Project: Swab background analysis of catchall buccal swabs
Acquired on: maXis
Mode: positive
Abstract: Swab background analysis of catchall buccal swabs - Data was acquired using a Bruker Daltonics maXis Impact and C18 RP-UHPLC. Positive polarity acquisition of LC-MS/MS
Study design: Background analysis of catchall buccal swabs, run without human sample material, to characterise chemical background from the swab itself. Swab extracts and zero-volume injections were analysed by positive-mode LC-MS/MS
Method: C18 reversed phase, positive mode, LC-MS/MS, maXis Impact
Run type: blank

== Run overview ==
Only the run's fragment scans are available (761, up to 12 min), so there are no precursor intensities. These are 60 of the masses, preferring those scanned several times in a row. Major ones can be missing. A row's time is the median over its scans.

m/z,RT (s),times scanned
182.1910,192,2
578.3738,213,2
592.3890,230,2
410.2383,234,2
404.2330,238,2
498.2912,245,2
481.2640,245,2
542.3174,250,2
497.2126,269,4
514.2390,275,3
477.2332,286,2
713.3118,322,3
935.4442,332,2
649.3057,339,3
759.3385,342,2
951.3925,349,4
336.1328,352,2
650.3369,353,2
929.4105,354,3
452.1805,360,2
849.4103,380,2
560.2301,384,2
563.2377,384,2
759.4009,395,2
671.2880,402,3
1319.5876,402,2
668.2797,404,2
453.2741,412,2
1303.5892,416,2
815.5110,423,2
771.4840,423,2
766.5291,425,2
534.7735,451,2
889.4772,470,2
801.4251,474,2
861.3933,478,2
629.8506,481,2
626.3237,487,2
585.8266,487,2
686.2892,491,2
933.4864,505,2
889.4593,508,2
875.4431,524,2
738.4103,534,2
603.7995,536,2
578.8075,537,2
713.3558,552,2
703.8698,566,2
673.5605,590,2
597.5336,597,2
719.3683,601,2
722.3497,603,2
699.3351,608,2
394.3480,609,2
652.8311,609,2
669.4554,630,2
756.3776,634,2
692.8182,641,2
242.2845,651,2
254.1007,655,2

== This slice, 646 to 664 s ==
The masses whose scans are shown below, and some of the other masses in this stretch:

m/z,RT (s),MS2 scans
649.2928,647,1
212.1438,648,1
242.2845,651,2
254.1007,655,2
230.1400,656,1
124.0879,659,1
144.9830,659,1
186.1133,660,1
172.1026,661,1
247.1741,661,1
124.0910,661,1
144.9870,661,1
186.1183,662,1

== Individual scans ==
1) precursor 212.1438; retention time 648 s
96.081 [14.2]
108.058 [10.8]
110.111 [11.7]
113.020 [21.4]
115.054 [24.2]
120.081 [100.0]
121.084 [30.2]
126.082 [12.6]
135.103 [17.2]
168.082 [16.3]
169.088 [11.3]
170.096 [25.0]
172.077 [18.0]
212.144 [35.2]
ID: Likely formula C15H17N ([M+H]+, ion C15H18N+). Confidence 0.77.
Peak formulas, by exact mass: 212.144 C15H18N+ (precursor); 170.096 C12H12N+ (loss of C3H6); 168.082 C12H10N+ (loss of C3H8); 120.081 C8H10N+ (loss of C7H8); 115.054 C9H7+ (loss of C6H11N); 96.081 C6H10N+ (loss of C9H8)
Possible structures for C15H17N [M+H]+ (probability): 0.13 N-phenyl-4-propan-2-ylaniline, CC(C)c1ccc(Nc2ccccc2)cc1; 0.87 other

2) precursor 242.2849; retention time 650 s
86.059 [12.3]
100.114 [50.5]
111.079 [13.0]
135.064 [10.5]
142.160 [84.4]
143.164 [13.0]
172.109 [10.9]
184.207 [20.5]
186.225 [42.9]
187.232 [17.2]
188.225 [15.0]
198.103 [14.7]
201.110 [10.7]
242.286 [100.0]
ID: Tentatively Tetrabutylammonium, CCCC[N+](CCCC)(CCCC)CCCC (C16H36N, [M]+).

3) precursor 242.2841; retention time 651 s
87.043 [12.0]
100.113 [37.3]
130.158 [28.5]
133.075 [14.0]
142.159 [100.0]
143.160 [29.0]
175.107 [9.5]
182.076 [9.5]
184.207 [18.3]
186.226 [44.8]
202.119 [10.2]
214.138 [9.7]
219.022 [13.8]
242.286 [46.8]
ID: Tentatively Tetrabutylammonium, CCCC[N+](CCCC)(CCCC)CCCC (C16H36N, [M]+). Confidence 0.61. Class: Organonitrogen compounds.
Peak formulas, by exact mass: 242.286 C16H36N+ (precursor); 184.207 C12H26N+ (loss of C4H10); 142.159 C9H20N+ (loss of C7H16); 130.158 C8H20N+ (loss of C8H16); 100.113 C6H14N+ (loss of C10H22)
Possible structures for C16H36N [M]+ (probability): 0.61 Tetrabutylammonium, CCCC[N+](CCCC)(CCCC)CCCC; 0.05 tributyl(2-methylpropyl)azanium, CCCC[N+](CCCC)(CCCC)CC(C)C; 0.34 other

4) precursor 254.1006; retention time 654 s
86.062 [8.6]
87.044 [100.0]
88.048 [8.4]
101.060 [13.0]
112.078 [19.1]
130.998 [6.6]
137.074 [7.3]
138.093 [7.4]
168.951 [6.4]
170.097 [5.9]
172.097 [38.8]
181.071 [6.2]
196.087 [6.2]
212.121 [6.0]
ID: Likely formula C10H17NO5 ([M+Na]+, ion C10H17NNaO5+). Confidence 0.72. Class: Carboxylic acids and derivatives. This scan alone may not settle the call.
Peak formulas, by exact mass: 172.097 C8H14NO3+ (loss of C2H3NaO2); 138.093 C8H12NO+ (loss of C2H5NaO4); 130.998 C4H3O5+ (loss of C6H14NNa); 112.078 C6H10NO+ (loss of C4H7NaO4); 101.060 C5H9O2+ (loss of C5H8NNaO3); 87.044 C4H7O2+ (loss of C6H10NNaO3)
Possible structures for C10H17NO5 [M+Na]+ (probability): 0.37 2-[acetyl(2-acetyloxyethyl)amino]ethyl acetate, CC(=O)OCCN(CCOC(C)=O)C(C)=O; 0.63 other

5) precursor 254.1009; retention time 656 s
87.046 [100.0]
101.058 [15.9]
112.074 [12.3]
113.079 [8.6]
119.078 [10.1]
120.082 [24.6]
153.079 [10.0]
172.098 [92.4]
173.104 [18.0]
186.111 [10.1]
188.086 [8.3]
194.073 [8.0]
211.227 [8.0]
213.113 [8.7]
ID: Candidate ion formulas, none certain: C12H16NO5+ 0.69. Under C12H16NO5+: peaks explained: 172.098 C8H14NO3+, 120.082 C8H10N+, 112.074 C6H10NO+, 101.058 C5H9O2+, 87.046 C4H7O2+.

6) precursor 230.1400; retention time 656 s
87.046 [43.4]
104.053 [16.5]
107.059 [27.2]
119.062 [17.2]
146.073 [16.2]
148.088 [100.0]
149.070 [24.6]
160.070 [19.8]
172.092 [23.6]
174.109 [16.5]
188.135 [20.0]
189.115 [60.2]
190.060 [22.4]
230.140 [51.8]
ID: Tentative composition C12H16N5+. This spectrum alone may not be enough to confirm it. Some main peaks are unassigned, so the spectrum may be mixed.

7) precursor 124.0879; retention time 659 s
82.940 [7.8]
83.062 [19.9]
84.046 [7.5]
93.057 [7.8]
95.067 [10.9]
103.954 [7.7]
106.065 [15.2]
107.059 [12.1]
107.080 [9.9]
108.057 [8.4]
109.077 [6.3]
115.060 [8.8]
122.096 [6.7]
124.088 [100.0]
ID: Tentative composition C6H10N3+. This scan alone may not settle the call.

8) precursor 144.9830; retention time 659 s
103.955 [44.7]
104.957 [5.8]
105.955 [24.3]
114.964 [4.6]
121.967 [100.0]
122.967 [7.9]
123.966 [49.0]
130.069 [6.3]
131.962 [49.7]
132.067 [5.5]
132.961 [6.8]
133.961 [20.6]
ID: Reads as inorganic or metal-containing ion. Confidence 0.80.

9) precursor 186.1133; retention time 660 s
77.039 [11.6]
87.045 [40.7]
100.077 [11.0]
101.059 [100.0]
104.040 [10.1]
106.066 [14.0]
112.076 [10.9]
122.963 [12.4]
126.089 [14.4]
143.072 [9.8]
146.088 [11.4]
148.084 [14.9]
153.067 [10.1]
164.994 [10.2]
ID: Tentative composition C9H16NO3+. Confidence 0.60.
Peak formulas, by exact mass: 143.072 C7H11O3+ (loss of C2H5N); 112.076 C6H10NO+ (loss of C3H6O2); 106.066 C7H8N+; 101.059 C5H9O2+ (loss of C4H7NO); 100.077 C5H10NO+ (loss of C4H6O2); 87.045 C4H7O2+ (loss of C5H9NO); 77.039 C6H5+

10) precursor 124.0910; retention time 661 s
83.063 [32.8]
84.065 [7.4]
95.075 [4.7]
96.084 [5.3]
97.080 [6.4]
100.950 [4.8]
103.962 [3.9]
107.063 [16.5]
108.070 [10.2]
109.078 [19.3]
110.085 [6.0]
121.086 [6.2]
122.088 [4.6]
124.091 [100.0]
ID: Neutral losses: HCN to 97.080.

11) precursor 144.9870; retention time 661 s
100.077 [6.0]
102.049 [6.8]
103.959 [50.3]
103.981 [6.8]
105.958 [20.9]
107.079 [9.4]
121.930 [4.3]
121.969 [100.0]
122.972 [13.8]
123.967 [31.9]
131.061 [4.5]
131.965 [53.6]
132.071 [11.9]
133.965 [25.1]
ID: Reads as inorganic or metal-containing ion. Confidence 0.80.

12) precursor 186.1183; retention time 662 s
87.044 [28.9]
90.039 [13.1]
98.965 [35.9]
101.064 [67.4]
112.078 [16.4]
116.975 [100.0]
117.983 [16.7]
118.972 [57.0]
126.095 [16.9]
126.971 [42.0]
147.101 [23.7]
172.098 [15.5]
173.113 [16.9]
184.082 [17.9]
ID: Unassigned.

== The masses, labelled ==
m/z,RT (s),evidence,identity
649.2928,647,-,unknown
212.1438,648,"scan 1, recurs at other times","probably C15H17N [M+H]+ (perhaps background, or a peak's tail)"
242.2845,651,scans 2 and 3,"tentatively Tetrabutylammonium, C16H36N [M]+, usually a lab contaminant"
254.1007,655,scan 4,probably C10H17NO5 [M+Na]+
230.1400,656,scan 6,tentatively C12H16N5+ (the spectrum may be mixed)
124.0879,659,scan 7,tentatively C6H10N3+
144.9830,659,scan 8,probably an inorganic or metal-containing ion
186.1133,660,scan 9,tentatively C9H16NO3+
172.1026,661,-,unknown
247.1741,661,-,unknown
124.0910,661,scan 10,unknown
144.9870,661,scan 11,probably an inorganic or metal-containing ion
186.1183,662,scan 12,unknown